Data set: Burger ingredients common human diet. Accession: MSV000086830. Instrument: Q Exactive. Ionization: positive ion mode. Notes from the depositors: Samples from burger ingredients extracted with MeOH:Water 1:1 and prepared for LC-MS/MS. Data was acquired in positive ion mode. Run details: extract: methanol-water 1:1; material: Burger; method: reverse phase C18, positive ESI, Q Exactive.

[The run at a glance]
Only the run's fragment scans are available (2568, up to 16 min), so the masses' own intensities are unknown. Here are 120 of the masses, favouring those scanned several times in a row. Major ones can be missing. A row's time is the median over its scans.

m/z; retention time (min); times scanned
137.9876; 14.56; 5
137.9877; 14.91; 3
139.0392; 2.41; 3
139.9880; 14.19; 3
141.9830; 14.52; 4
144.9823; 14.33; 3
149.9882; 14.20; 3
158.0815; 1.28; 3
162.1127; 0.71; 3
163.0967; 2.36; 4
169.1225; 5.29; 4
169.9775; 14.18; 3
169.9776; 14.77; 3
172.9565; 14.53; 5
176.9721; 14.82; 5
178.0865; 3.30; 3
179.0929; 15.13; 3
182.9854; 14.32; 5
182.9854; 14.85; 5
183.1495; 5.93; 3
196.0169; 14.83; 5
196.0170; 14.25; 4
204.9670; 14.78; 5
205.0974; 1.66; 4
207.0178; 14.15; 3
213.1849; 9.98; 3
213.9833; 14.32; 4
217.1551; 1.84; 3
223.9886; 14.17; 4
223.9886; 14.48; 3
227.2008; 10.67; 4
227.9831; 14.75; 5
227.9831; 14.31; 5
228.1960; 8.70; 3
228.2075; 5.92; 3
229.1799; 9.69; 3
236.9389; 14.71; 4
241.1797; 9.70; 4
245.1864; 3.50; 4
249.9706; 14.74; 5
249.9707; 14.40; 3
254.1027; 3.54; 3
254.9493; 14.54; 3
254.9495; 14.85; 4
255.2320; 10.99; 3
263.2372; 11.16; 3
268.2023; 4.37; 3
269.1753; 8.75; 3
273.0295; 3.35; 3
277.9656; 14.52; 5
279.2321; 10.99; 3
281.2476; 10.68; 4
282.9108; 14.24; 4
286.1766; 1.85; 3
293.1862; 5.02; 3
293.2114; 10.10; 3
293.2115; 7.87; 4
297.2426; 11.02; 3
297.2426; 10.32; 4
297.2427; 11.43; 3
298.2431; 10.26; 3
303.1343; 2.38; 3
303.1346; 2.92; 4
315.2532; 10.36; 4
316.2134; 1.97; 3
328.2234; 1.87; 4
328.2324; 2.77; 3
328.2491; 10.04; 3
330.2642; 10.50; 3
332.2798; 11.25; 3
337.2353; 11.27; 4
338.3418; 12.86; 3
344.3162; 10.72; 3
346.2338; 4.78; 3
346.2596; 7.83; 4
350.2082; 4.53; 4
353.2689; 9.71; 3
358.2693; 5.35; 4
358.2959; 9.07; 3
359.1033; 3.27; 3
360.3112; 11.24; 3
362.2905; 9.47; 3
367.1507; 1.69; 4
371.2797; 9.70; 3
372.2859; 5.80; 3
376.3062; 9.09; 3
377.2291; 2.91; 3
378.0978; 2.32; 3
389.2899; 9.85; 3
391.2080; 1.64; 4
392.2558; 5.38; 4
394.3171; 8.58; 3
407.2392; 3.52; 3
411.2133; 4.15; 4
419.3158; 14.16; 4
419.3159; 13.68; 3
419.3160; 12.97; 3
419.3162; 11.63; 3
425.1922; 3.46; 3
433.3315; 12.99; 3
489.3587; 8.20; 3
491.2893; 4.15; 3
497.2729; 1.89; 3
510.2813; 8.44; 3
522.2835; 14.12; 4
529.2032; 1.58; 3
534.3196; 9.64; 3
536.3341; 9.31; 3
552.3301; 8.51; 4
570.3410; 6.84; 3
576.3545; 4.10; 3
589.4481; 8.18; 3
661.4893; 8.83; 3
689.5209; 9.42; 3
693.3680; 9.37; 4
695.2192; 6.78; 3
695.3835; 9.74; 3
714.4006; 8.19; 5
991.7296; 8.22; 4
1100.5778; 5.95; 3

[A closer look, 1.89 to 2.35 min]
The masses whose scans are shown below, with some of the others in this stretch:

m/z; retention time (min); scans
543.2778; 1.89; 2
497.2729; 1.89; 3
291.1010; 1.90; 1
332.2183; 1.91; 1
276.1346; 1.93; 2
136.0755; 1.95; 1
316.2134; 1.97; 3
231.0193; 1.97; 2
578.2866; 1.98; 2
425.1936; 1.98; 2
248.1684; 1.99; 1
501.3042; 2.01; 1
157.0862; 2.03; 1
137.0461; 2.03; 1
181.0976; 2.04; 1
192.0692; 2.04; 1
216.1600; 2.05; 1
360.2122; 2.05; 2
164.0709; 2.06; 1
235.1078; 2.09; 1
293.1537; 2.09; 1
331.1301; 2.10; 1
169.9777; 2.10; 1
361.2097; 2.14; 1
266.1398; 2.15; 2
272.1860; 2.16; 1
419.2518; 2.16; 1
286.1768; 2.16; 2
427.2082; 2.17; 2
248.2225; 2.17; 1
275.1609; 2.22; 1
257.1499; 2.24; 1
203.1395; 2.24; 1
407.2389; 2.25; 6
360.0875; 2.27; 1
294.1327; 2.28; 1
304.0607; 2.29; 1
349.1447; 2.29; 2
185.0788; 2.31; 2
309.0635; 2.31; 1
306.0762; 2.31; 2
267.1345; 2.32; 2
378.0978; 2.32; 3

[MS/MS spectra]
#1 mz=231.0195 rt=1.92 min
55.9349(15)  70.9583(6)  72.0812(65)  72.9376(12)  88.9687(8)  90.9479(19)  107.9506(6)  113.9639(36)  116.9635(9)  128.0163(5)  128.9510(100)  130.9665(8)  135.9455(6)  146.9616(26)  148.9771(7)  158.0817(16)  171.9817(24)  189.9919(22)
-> Likely inorganic or metal-containing ion.

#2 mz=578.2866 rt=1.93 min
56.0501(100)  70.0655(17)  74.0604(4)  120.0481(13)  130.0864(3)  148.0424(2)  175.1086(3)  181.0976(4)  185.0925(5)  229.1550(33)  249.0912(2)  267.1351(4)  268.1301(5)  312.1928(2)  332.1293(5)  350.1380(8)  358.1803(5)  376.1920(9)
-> Likely formula C24H43N5O9S ([M+H]+, ion C24H44N5O9S+). Class: Polypeptides.
Annotated peaks:
- 56.0501 C3H6N+
- 70.0655 C4H8N+
- 74.0604 C3H8NO+
- 120.0481 C4H10NOS+
- 185.0925 C8H13N2O3+
- 229.1550 C11H21N2O3+
- 267.1351 C13H19N2O4+
- 268.1301 C12H18N3O4+
- 350.1380 C13H24N3O6S+
- 358.1803 C16H28N3O4S+
Chance of each structure for C24H43N5O9S [M+H]+:
- CC(C)CC(NC(=O)C1CCCN1C(=O)C(CCS(C)=O)NC(=O)C(NC(=O)C(N)C(C)O)C(C)O)C(=O)O (in silico) 0.10
- CCC(C)C(NC(=O)C1CCCN1C(=O)C(CCS(C)=O)NC(=O)C(NC(=O)C(N)C(C)O)C(C)O)C(=O)O (in silico) 0.03
- not listed 0.87

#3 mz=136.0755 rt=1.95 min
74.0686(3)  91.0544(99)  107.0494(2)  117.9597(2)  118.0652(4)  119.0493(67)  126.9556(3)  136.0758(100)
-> Composition C8H10NO+; not identified further.
Annotated peaks:
- 91.0544 C7H7+ (loss of CH3NO)
- 118.0652 C8H8N+ (loss of H2O)
- 119.0493 C8H7O+ (loss of NH3)
- 136.0758 C8H10NO+ (precursor)

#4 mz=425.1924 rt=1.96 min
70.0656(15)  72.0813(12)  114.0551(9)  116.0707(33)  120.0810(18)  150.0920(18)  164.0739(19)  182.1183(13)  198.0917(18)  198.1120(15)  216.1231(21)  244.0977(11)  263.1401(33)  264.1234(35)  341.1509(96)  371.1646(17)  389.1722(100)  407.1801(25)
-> Likely formula C20H28N2O8 ([M+H]+, ion C20H29N2O8+). Class: Carboxylic acids and derivatives.
Annotated peaks:
- 70.0656 C4H8N+
- 72.0813 C4H10N+
- 114.0551 C5H8NO2+
- 116.0707 C5H10NO2+
- 120.0810 C8H10N+
- 150.0920 C9H12NO+
- 182.1183 C10H16NO2+
- 198.0917 C13H12NO+
- 198.1120 C10H16NO3+
- 216.1231 C10H18NO4+
- 244.0977 C14H14NO3+ (loss of C6H15NO5)
- 263.1401 C14H19N2O3+ (loss of C6H10O5)
- 264.1234 C14H18NO4+ (loss of C6H11NO4)
- 341.1509 C19H21N2O4+
- 389.1722 C20H25N2O6+ (loss of 2 H2O)
- 407.1801 C20H27N2O7+ (loss of H2O)
Chance of each structure for C20H28N2O8 [M+H]+:
- O=C(CNC(Cc1ccccc1)C(=O)N1CCCC1C(=O)O)C(O)C(O)C(O)CO (in silico) 0.13
- O=C(O)C1CCCN1C(=O)C(Cc1ccccc1)NCC1(O)OC(CO)C(O)C1O (in silico) 0.04
- not listed 0.83

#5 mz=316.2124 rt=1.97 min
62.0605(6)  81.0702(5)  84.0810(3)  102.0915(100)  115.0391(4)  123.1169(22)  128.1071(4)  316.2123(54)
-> Likely formula C16H29NO5 ([M+H]+, ion C16H30NO5+). Class: Fatty Acyls.
Annotated peaks:
- 62.0605 C2H8NO+
- 81.0702 C6H9+
- 102.0915 C5H12NO+
- 115.0391 C5H7O3+
- 123.1169 C9H15+ (loss of C7H15NO5)
- 316.2123 C16H30NO5+ (precursor)
Chance of each structure for C16H29NO5 [M+H]+:
- COC(=O)CCC(=O)OCCN1C(C)(C)CC(O)CC1(C)C 0.11
- CC1(C)CC(OC(=O)CCCC(=O)O)CC(C)(C)N1CCO (in silico) 0.03
- COC(=O)CCC(=O)OC1CC(C)(C)N(CCO)C(C)(C)C1 (in silico) 0.03
- not listed 0.83

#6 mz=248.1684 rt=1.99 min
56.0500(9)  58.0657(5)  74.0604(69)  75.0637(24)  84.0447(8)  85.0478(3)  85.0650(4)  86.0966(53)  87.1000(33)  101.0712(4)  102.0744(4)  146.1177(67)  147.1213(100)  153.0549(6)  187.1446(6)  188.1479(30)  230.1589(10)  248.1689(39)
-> Precursor loses H2O to 230.1589, C2H4O2 to 188.1479. By mass alone: 146.1177 C7H16NO2+, 86.0966 C5H12N+, 74.0604 C3H8NO+, 58.0657 C3H8N+, 56.0500 C3H6N+.

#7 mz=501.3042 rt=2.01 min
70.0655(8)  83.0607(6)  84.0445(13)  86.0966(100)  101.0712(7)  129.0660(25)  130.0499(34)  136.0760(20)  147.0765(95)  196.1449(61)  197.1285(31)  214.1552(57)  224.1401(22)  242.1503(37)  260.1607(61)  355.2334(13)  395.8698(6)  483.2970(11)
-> Likely formula C22H40N6O7 ([M+H]+, ion C22H41N6O7+). Class: Polypeptides.
Annotated peaks:
- 70.0655 C4H8N+
- 83.0607 C4H7N2+
- 84.0445 C4H6NO+
- 86.0966 C5H12N+
- 101.0712 C4H9N2O+
- 129.0660 C5H9N2O2+
- 130.0499 C5H8NO3+
- 136.0760 C8H10NO+
- 147.0765 C5H11N2O3+
- 196.1449 C10H18N3O+
- 197.1285 C10H17N2O2+
- 214.1552 C10H20N3O2+
- 224.1401 C11H18N3O2+
- 242.1503 C11H20N3O3+
- 260.1607 C11H22N3O4+
- 355.2334 C17H31N4O4+ (loss of C5H10N2O3)
Chance of each structure for C22H40N6O7 [M+H]+:
- CC(C)CC(NC(=O)C(N)CCC(N)=O)C(=O)NC(CC(C)C)C(=O)NC(CCC(N)=O)C(=O)O (in silico) 0.11
- CCC(C)C(NC(=O)C(N)CCC(N)=O)C(=O)NC(CC(C)C)C(=O)NC(CCC(N)=O)C(=O)O (in silico) 0.04
- not listed 0.85

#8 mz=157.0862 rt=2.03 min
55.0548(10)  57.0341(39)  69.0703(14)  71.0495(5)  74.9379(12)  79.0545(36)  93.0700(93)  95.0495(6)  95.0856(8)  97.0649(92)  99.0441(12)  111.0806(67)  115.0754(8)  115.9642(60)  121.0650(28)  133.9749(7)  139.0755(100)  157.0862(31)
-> Composition C8H13O3+; not identified further.
Annotated peaks:
- 55.0548 C4H7+ (loss of C4H6O3)
- 57.0341 C3H5O+ (loss of C5H8O2)
- 69.0703 C5H9+ (loss of C3H4O3)
- 71.0495 C4H7O+ (loss of C4H6O2)
- 79.0545 C6H7+ (loss of C2H6O3)
- 93.0700 C7H9+ (loss of CH2O2 + H2O)
- 95.0495 C6H7O+ (loss of C2H6O2)
- 95.0856 C7H11+ (loss of CH2O3)
- 97.0649 C6H9O+ (loss of C2H4O2)
- 99.0441 C5H7O2+ (loss of C3H6O)
- 111.0806 C7H11O+ (loss of CH2O2)
- 115.0754 C6H11O2+ (loss of C2H2O)
- 121.0650 C8H9O+ (loss of 2 H2O)
- 139.0755 C8H11O2+ (loss of H2O)
- 157.0862 C8H13O3+ (precursor)

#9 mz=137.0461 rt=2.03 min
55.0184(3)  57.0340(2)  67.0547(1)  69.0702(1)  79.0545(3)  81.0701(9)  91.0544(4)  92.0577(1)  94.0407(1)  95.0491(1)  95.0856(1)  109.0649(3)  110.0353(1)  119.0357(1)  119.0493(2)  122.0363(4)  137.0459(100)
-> Composition C5H5N4O+; not identified further.

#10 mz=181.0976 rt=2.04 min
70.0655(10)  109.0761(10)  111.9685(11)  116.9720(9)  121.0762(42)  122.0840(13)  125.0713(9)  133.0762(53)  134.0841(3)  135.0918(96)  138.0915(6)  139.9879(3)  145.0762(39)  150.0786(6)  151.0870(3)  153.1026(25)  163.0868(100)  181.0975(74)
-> Composition C9H13N2O2+; not identified further. May be an in-source fragment.
Annotated peaks:
- 70.0655 C4H8N+ (loss of C5H5NO2)
- 109.0761 C6H9N2+ (loss of C3H4O2)
- 121.0762 C7H9N2+ (loss of C2H4O2)
- 122.0840 C7H10N2+•
- 125.0713 C6H9N2O+ (loss of C3H4O)
- 133.0762 C8H9N2+ (loss of CH4O2)
- 135.0918 C8H11N2+ (loss of CH2O2)
- 138.0915 C8H12NO+ (loss of HNCO)
- 145.0762 C9H9N2+ (loss of 2 H2O)
- 153.1026 C8H13N2O+ (loss of CO)
- 163.0868 C9H11N2O+ (loss of H2O)
- 181.0975 C9H13N2O2+ (precursor)

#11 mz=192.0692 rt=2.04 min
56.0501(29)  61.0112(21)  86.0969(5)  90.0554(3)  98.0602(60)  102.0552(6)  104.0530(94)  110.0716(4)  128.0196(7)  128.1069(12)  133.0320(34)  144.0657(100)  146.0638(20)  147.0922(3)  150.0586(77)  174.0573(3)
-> Neutral formula C7H13NO3S ([M+H]+); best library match N-acetyl-dl-methionine, SMILES CSCCC(NC(C)=O)C(=O)O. The spectrum does not separate it from CCCC(=O)NC(CS)C(=O)O. Class: Carboxylic acids and derivatives.
Annotated peaks:
- 56.0501 C3H6N+ (loss of C4H8O3S)
- 61.0112 C2H5S+ (loss of C5H9NO3)
- 98.0602 C5H8NO+ (loss of C2H6O2S)
- 102.0552 C4H8NO2+ (loss of C3H6OS)
- 104.0530 C4H10NS+ (loss of C3H4O3)
- 133.0320 C5H9O2S+ (loss of C2H5NO)
- 144.0657 C6H10NO3+ (loss of CH4S)
- 146.0638 C6H12NOS+ (loss of CH2O2)
- 150.0586 C5H12NO2S+ (loss of C2H2O)

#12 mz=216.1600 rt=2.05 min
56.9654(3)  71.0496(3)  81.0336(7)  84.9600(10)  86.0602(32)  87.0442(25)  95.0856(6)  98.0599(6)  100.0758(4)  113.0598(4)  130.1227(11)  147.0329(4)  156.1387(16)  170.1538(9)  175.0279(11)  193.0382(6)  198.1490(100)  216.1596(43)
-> Likely formula C11H21NO3 ([M+H]+, ion C11H22NO3+). Class: Carboxylic acids and derivatives.
Annotated peaks:
- 81.0336 C5H5O+
- 86.0602 C4H8NO+ (loss of C7H14O2)
- 87.0442 C4H7O2+ (loss of C7H15NO)
- 95.0856 C7H11+ (loss of C4H11NO3)
- 98.0599 C5H8NO+ (loss of C6H14O2)
- 130.1227 C7H16NO+ (loss of C4H6O2)
- 156.1387 C9H18NO+ (loss of C2H4O2)
- 170.1538 C10H20NO+ (loss of CH2O2)
- 198.1490 C11H20NO2+ (loss of H2O)
- 216.1596 C11H22NO3+ (precursor)

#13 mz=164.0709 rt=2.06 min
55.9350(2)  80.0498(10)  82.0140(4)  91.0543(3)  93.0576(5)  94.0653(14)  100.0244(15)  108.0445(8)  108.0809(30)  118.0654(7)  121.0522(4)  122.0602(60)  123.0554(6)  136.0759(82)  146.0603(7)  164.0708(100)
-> Composition C9H10NO2+; not identified further.
Annotated peaks:
- 80.0498 C5H6N+ (loss of C4H4O2)
- 94.0653 C6H8N+ (loss of C3H2O2)
- 108.0445 C6H6NO+ (loss of C3H4O)
- 108.0809 C7H10N+ (loss of C2O2)
- 118.0654 C8H8N+ (loss of CH2O2)
- 122.0602 C7H8NO+ (loss of C2H2O)
- 136.0759 C8H10NO+ (loss of CO)
- 146.0603 C9H8NO+ (loss of H2O)
- 164.0708 C9H10NO2+ (precursor)

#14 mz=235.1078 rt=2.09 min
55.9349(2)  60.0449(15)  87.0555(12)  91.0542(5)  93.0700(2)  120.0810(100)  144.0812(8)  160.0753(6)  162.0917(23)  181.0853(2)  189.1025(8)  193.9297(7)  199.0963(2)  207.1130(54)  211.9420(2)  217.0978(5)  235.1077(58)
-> [M+H]+ of C12H14N2O3; a weak lead is CYCLO(-PHE-SER), O=C1NC(Cc2ccccc2)C(=O)NC1CO or something close to it. Class: Carboxylic acids and derivatives.
Annotated peaks:
- 60.0449 C2H6NO+ (loss of C10H9NO2)
- 87.0555 C3H7N2O+ (loss of C9H8O2)
- 91.0542 C7H7+ (loss of C5H8N2O3)
- 120.0810 C8H10N+ (loss of C4H5NO3)
- 144.0812 C10H10N+ (loss of C2H5NO3)
- 160.0753 C10H10NO+ (loss of C2H5NO2)
- 162.0917 C10H12NO+ (loss of C2H3NO2)
- 189.1025 C11H13N2O+ (loss of CH2O2)
- 207.1130 C11H15N2O2+ (loss of CO)
- 217.0978 C12H13N2O2+ (loss of H2O)
- 235.1077 C12H15N2O3+ (precursor)

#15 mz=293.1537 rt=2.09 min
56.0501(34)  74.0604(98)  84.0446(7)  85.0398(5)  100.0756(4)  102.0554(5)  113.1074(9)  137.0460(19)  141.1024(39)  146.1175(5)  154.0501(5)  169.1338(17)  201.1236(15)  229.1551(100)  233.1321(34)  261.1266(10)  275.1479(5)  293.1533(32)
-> Likely formula C12H24N2O4S ([M+H]+, ion C12H25N2O4S+). Class: Carboxylic acids and derivatives.
Annotated peaks:
- 56.0501 C3H6N+
- 74.0604 C3H8NO+
- 84.0446 C4H6NO+
- 85.0398 C3H5N2O+
- 100.0756 C5H10NO+ (loss of C7H15NO3S)
- 102.0554 C4H8NO2+ (loss of C8H17NO2S)
- 113.1074 C6H13N2+ (loss of C6H12O4S)
- 141.1024 C7H13N2O+ (loss of C5H12O3S)
- 146.1175 C7H16NO2+ (loss of C5H9NO2S)
- 154.0501 C7H8NO3+
- 169.1338 C9H17N2O+ (loss of C3H8O3S)
- 201.1236 C9H17N2O3+ (loss of C3H8OS)
- 229.1551 C11H21N2O3+ (loss of CH4OS)
- 233.1321 C10H21N2O2S+ (loss of C2H4O2)
- 261.1266 C11H21N2O3S+ (loss of CH4O)
- 293.1533 C12H25N2O4S+ (precursor)

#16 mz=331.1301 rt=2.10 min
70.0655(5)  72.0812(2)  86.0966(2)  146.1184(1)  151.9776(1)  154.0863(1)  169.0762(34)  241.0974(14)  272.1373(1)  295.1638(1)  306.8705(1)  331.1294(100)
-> Precursor loses C6H10O5 to 169.0762. By mass alone: 86.0966 C5H12N+, 70.0655 C4H8N+. Formula candidates: C17H19N2O5+ 0.22.

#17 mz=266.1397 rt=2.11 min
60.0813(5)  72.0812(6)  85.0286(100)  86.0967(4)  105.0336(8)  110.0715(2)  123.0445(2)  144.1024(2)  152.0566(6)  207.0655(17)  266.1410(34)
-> [M]+ of Benzoyl-carnitine (C14H20NO4); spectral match. [N+](C)(C)(C)CC(CC(=O)O)OC(=O)c1ccccc1.
Annotated peaks:
- 60.0813 C3H10N+ protonated trimethylamine
- 85.0286 C4H5O2+ acylcarnitine marker
- 105.0336 C7H5O+ benzoyl
- 123.0445 C7H7O2+ (piece *OC(=O)c1ccccc1)
- 144.1024 C7H14NO2+ (loss of C7H6O2)
- 207.0655 C11H11O4+ (piece *CC(CC(=O)O)OC(=O)c1ccccc1)
- 266.1410 C14H20NO4+ (precursor)

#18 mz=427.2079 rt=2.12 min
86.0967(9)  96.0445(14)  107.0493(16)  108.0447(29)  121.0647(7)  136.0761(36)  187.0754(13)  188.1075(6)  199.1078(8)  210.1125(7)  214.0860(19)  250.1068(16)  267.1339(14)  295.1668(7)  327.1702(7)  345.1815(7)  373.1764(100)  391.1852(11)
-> Ion formula probably C20H31N2O8+.
Annotated peaks:
- 86.0967 C5H12N+
- 96.0445 C5H6NO+
- 107.0493 C7H7O+
- 108.0447 C6H6NO+
- 121.0647 C8H9O+
- 136.0761 C8H10NO+
- 187.0754 C12H11O2+
- 188.1075 C12H14NO+
- 199.1078 C9H15N2O3+
- 210.1125 C11H16NO3+
- 214.0860 C13H12NO2+
- 250.1068 C13H16NO4+ (loss of C7H15NO4)
- 267.1339 C13H19N2O4+ (loss of C7H12O4)
- 295.1668 C15H23N2O4+ (loss of C5H8O4)
- 327.1702 C19H23N2O3+
- 345.1815 C19H25N2O4+
- 373.1764 C20H25N2O5+ (loss of 3 H2O)
- 391.1852 C20H27N2O6+ (loss of 2 H2O)

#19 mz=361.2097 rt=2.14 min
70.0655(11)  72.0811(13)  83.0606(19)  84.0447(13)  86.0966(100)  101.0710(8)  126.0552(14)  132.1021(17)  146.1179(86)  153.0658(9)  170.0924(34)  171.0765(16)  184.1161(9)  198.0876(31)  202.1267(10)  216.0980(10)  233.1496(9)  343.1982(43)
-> Likely formula C15H28N4O6 ([M+H]+, ion C15H29N4O6+). Class: Polypeptides.
Annotated peaks:
- 70.0655 C4H8N+
- 72.0811 C4H10N+
- 83.0606 C4H7N2+
- 84.0447 C4H6NO+
- 86.0966 C5H12N+
- 101.0710 C4H9N2O+
- 126.0552 C6H8NO2+
- 132.1021 C6H14NO2+
- 146.1179 C7H16NO2+
- 153.0658 C7H9N2O2+
- 170.0924 C7H12N3O2+ (loss of C8H17NO4)
- 171.0765 C7H11N2O3+ (loss of C8H18N2O3)
- 198.0876 C8H12N3O3+ (loss of C7H17NO3)
- 216.0980 C8H14N3O4+ (loss of C7H15NO2)
- 233.1496 C10H21N2O4+ (loss of C5H8N2O2)
- 343.1982 C15H27N4O5+ (loss of H2O)

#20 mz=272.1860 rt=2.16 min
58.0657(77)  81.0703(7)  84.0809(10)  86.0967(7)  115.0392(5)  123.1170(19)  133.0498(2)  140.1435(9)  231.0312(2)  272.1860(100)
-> Likely formula C14H25NO4 ([M+H]+, ion C14H26NO4+). Class: Fatty Acyls.
Annotated peaks:
- 58.0657 C3H8N+
- 81.0703 C6H9+ (loss of C8H17NO4)
- 84.0809 C5H10N+ (loss of C9H16O4)
- 86.0967 C5H12N+ (loss of C9H14O4)
- 115.0392 C5H7O3+ (loss of C9H19NO)
- 123.1170 C9H15+ (loss of C5H11NO4)
- 140.1435 C9H18N+ (loss of C5H8O4)
- 272.1860 C14H26NO4+ (precursor)
Chance of each structure for C14H25NO4 [M+H]+:
- COC(=O)CCC(=O)OC1CC(C)(C)NC(C)(C)C1 0.25
- CC1(C)CC(OC(=O)CCCC(=O)O)CC(C)(C)N1 0.23
- CC(CC(=O)OC1CC(C)(C)NC(C)(C)C1)C(=O)O 0.04
- not listed 0.48

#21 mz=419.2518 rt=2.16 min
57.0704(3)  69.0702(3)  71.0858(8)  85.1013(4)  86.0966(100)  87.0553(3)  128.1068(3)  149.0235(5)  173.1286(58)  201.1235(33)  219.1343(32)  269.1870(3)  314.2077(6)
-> Likely formula C18H34N4O7 ([M+H]+, ion C18H35N4O7+). Class: Polypeptides.
Annotated peaks:
- 71.0858 C5H11+
- 85.1013 C6H13+
- 86.0966 C5H12N+
- 149.0235 C8H5O3+
- 173.1286 C8H17N2O2+
- 201.1235 C9H17N2O3+
- 219.1343 C9H19N2O4+
- 314.2077 C15H28N3O4+ (loss of C3H7NO3)

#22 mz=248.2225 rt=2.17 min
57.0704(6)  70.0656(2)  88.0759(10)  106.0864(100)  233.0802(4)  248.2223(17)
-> Likely formula C13H29NO3 ([M+H]+, ion C13H30NO3+). Class: Organonitrogen compounds.
Annotated peaks:
- 57.0704 C4H9+ (loss of C9H21NO3)
- 88.0759 C4H10NO+ (loss of C9H20O2)
- 106.0864 C4H12NO2+ (loss of C9H18O)
- 248.2223 C13H30NO3+ (precursor)

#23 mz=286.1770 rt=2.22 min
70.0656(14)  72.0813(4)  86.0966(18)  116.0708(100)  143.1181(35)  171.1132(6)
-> [M+H]+ of C13H23N3O4; a weak lead is Ala-Val-Pro, CC(N)C(=O)NC(C(=O)N1CCCC1C(=O)O)C(C)C or something close to it.
Annotated peaks:
- 70.0656 C4H8N+
- 86.0966 C5H12N+
- 116.0708 C5H10NO2+ (loss of C8H14N2O2)
- 143.1181 C7H15N2O+ (loss of C6H9NO3)
- 171.1132 C8H15N2O2+ (loss of C5H9NO2)

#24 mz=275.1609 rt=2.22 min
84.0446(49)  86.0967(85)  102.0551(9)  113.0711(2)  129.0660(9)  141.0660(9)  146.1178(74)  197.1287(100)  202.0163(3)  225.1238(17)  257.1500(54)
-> Likely formula C12H22N2O5 ([M+H]+, ion C12H23N2O5+). Class: Carboxylic acids and derivatives.
Annotated peaks:
- 84.0446 C4H6NO+ (loss of C8H17NO4)
- 86.0967 C5H12N+ (loss of C7H11NO5)
- 102.0551 C4H8NO2+ (loss of C8H15NO3)
- 129.0660 C5H9N2O2+ (loss of C7H14O3)
- 141.0660 C6H9N2O2+ (loss of C6H14O3)
- 146.1178 C7H16NO2+ (loss of C5H7NO3)
- 197.1287 C10H17N2O2+ (loss of C2H6O3)
- 225.1238 C11H17N2O3+
- 257.1500 C12H21N2O4+ (loss of H2O)
Chance of each structure for C12H22N2O5 [M+H]+:
- COC(=O)C(CC(C)C)NC(=O)C(N)CCC(=O)O (in silico) 0.18
- not listed 0.82

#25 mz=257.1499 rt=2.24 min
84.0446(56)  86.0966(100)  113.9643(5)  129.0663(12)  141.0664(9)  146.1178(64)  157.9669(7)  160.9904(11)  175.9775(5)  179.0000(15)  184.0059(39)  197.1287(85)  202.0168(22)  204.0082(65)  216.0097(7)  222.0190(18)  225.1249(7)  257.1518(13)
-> Elutes with scan 24, and the two masses fit one molecule, C12H22N2O5, as [M+H]+ there and [M+H-H2O]+ here. So this ion is probably C12H21N2O4+.
Annotated peaks:
- 84.0446 C4H6NO+ (loss of C8H15NO3)
- 86.0966 C5H12N+ (loss of C7H9NO4)
- 129.0663 C5H9N2O2+ (loss of C7H12O2)
- 141.0664 C6H9N2O2+ (loss of C6H12O2)
- 146.1178 C7H16NO2+ (loss of C5H5NO2)
- 197.1287 C10H17N2O2+ (loss of C2H4O2)
- 257.1518 C12H21N2O4+ (precursor)
Chance of each structure for C12H20N2O4 [M+H]+:
- Pyroglutamylleucine methyl ester, COC(=O)C(CC(C)C)NC(=O)C1CCC(=O)N1 0.07
- CCC(C)C(NC(=O)C1CCC(=O)N1)C(=O)OC (in silico) 0.04
- CCCCC(NC(=O)C1CCC(=O)N1)C(=O)OC 0.03
- not listed 0.86

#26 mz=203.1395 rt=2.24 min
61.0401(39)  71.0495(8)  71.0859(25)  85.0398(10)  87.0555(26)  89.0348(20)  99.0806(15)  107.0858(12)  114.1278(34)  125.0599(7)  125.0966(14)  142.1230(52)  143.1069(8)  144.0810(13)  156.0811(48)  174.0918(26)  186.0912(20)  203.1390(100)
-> Composition C9H19N2O3+; not identified further.
Annotated peaks:
- 71.0495 C4H7O+ (loss of C5H12N2O2)
- 71.0859 C5H11+ (loss of C4H8N2O3)
- 85.0398 C3H5N2O+ (loss of C6H14O2)
- 87.0555 C3H7N2O+ (loss of C6H12O2)
- 89.0348 C2H5N2O2+ (loss of C7H14O)
- 99.0806 C6H11O+ (loss of C3H8N2O2)
- 107.0858 C8H11+
- 114.1278 C7H16N+ (loss of C2H3NO3)
- 125.0599 C7H9O2+
- 125.0966 C8H13O+ (loss of CH6N2O2)
- 142.1230 C8H16NO+ (loss of CH3NO2)
- 143.1069 C8H15O2+ (loss of CH4N2O)
- 203.1390 C9H19N2O3+ (precursor)

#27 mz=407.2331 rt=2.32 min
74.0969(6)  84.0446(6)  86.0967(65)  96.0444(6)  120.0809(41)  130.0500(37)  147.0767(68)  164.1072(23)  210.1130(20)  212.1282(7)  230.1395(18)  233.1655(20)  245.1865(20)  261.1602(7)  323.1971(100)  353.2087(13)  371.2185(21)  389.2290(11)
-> By mass alone: 164.1072 C10H14NO+, 147.0767 C5H11N2O3+, 130.0500 C5H8NO3+, 120.0809 C8H10N+, 96.0444 C5H6NO+, 86.0967 C5H12N+, 84.0446 C4H6NO+, 74.0969 C4H12N+.

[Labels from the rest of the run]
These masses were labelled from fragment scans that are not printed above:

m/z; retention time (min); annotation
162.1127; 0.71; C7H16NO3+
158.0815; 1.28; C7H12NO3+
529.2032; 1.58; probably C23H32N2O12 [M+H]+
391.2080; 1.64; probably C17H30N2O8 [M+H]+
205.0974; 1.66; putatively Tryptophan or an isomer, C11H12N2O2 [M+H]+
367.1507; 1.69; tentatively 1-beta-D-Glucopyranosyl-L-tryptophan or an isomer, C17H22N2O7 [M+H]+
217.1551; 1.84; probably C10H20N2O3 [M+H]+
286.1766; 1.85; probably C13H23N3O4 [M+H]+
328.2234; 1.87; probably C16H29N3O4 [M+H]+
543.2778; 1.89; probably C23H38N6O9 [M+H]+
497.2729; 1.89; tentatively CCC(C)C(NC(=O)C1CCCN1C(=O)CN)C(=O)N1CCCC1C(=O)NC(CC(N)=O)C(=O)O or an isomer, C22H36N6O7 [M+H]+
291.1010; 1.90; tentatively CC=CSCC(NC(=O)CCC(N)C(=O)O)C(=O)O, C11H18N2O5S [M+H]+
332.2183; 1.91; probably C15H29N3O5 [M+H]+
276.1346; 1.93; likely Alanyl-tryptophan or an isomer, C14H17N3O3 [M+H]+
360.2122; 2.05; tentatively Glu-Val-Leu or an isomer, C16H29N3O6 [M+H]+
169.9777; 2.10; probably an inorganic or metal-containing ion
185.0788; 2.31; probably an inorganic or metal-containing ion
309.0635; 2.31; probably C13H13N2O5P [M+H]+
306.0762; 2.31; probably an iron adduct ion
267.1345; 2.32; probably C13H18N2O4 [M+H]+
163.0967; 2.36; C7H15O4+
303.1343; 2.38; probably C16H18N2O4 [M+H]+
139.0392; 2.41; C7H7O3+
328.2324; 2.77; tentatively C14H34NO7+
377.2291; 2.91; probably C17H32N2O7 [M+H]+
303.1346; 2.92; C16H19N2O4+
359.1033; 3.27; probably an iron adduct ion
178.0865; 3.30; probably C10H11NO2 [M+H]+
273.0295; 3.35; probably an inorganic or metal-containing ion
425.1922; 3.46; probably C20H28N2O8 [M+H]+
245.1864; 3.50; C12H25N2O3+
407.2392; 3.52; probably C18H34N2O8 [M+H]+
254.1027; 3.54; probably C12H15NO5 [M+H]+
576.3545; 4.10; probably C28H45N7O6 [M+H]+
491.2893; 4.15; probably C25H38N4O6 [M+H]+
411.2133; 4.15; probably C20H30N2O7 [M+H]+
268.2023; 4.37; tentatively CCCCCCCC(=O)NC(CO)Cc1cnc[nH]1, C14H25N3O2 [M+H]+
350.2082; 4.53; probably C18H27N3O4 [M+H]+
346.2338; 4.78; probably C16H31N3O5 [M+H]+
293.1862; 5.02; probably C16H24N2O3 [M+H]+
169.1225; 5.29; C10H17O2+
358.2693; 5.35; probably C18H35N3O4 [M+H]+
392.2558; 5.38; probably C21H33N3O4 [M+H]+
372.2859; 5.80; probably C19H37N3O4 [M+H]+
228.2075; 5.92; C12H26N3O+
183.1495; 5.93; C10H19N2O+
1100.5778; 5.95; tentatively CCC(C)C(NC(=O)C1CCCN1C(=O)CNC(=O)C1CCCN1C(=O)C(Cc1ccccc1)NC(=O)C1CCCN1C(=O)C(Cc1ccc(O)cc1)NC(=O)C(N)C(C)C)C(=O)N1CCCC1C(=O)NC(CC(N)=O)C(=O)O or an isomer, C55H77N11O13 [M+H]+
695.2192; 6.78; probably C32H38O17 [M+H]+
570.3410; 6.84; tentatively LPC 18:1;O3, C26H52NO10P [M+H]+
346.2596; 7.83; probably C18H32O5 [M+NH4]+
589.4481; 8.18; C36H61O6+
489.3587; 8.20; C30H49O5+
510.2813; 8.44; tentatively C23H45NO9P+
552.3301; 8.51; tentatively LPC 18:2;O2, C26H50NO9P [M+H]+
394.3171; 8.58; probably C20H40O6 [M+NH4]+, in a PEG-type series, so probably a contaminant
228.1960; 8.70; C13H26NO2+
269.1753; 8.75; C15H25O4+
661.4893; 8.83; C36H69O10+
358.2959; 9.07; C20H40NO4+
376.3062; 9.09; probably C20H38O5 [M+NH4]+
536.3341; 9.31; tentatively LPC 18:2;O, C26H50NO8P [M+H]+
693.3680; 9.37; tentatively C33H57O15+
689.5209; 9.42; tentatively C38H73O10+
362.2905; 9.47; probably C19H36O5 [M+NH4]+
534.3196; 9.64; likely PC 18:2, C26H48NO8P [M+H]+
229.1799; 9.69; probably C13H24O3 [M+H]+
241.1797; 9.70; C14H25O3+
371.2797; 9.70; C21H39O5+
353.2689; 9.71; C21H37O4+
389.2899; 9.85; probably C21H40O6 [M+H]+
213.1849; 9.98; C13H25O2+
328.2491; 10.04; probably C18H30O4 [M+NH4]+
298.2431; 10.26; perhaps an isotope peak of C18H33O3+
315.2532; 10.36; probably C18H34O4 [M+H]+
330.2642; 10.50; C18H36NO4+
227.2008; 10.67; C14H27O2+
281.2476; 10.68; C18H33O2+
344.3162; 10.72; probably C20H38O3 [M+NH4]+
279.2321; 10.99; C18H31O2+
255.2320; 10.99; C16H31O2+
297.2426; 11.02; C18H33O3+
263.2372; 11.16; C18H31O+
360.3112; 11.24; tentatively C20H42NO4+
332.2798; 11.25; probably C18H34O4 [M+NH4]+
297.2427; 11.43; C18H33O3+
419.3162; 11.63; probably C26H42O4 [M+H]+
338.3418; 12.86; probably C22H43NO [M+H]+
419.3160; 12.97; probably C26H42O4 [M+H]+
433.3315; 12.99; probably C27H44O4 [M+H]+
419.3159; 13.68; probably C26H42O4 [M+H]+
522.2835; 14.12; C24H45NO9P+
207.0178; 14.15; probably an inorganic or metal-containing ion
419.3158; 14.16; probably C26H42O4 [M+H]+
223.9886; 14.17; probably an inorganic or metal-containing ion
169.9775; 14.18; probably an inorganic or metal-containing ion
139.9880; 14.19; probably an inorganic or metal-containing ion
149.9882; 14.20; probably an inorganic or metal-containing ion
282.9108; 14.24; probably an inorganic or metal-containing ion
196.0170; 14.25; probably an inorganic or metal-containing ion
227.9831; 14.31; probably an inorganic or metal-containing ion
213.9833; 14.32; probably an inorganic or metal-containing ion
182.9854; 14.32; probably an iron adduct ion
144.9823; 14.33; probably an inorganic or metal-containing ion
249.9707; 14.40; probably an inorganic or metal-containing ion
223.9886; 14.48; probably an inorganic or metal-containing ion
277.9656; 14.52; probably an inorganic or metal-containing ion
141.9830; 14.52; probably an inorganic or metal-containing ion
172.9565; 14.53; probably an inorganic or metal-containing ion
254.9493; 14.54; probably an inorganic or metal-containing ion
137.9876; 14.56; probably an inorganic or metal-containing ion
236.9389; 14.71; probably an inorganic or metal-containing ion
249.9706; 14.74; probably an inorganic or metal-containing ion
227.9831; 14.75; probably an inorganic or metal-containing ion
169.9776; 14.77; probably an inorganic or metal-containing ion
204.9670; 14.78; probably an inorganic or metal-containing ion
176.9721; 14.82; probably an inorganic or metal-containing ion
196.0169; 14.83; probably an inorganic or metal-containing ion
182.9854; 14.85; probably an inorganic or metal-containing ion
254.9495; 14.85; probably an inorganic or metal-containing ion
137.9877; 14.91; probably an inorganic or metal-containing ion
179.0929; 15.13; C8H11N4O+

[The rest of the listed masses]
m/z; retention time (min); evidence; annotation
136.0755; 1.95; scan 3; C8H10NO+
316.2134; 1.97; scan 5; probably C16H29NO5 [M+H]+
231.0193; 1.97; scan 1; probably an inorganic or metal-containing ion
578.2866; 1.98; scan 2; probably C24H43N5O9S [M+H]+
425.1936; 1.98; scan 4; probably C20H28N2O8 [M+H]+
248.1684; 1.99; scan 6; no label
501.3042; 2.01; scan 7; probably C22H40N6O7 [M+H]+
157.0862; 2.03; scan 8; C8H13O3+
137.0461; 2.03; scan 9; probably C5H5N4O+
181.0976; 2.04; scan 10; C9H13N2O2+
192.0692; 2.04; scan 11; putatively N-acetyl-dl-methionine or an isomer, C7H13NO3S [M+H]+
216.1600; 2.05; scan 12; probably C11H21NO3 [M+H]+
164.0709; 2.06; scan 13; C9H10NO2+
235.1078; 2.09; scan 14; tentatively CYCLO(-PHE-SER) or an isomer, C12H14N2O3 [M+H]+
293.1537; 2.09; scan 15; probably C12H24N2O4S [M+H]+
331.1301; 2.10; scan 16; no label
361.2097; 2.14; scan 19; probably C15H28N4O6 [M+H]+
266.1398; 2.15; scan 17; putatively Benzoyl-carnitine, C14H20NO4 [M]+
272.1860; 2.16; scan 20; probably C14H25NO4 [M+H]+
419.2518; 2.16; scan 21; probably C18H34N4O7 [M+H]+
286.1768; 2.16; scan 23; tentatively Ala-Val-Pro or an isomer, C13H23N3O4 [M+H]+
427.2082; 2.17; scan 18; tentatively C20H31N2O8+
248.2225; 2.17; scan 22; probably C13H29NO3 [M+H]+
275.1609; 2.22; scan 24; probably C12H22N2O5 [M+H]+
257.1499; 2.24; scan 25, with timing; probably [M+H-H2O]+ of the molecule that gives 275.1609 (C12H22N2O5)
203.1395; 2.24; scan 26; C9H19N2O3+
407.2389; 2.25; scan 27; no label
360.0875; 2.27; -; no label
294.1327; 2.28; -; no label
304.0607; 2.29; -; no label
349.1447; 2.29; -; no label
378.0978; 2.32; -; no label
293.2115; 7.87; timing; probably [M+H-2H2O]+ of the molecule that gives 346.2596 (C18H32O5)
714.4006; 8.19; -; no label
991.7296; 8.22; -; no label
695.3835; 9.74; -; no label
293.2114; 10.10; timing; probably [M+H-H2O]+ of the molecule that gives 328.2491 (C18H30O4)
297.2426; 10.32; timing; probably [M+H-H2O]+ of the molecule that gives 315.2532 (C18H34O4)
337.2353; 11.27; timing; probably [M+Na]+ of the molecule that gives 332.2798 (C18H34O4)

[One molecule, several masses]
- At 2.22 min, 2 masses probably come from one molecule, C12H22N2O5: 275.1609 [M+H]+ and 257.1499 [M+H-H2O]+.
- At 7.83 min, 2 masses probably come from one molecule, C18H32O5: 346.2596 [M+NH4]+ and 293.2115 [M+H-2H2O]+.
- At 10.04 min, 2 masses probably come from one molecule, C18H30O4: 328.2491 [M+NH4]+ and 293.2114 [M+H-H2O]+.
- At 10.36 min, 2 masses probably come from one molecule, C18H34O4: 315.2532 [M+H]+ and 297.2426 [M+H-H2O]+.
- At 11.25 min, 2 masses probably come from one molecule, C18H34O4: 332.2798 [M+NH4]+ and 337.2353 [M+Na]+.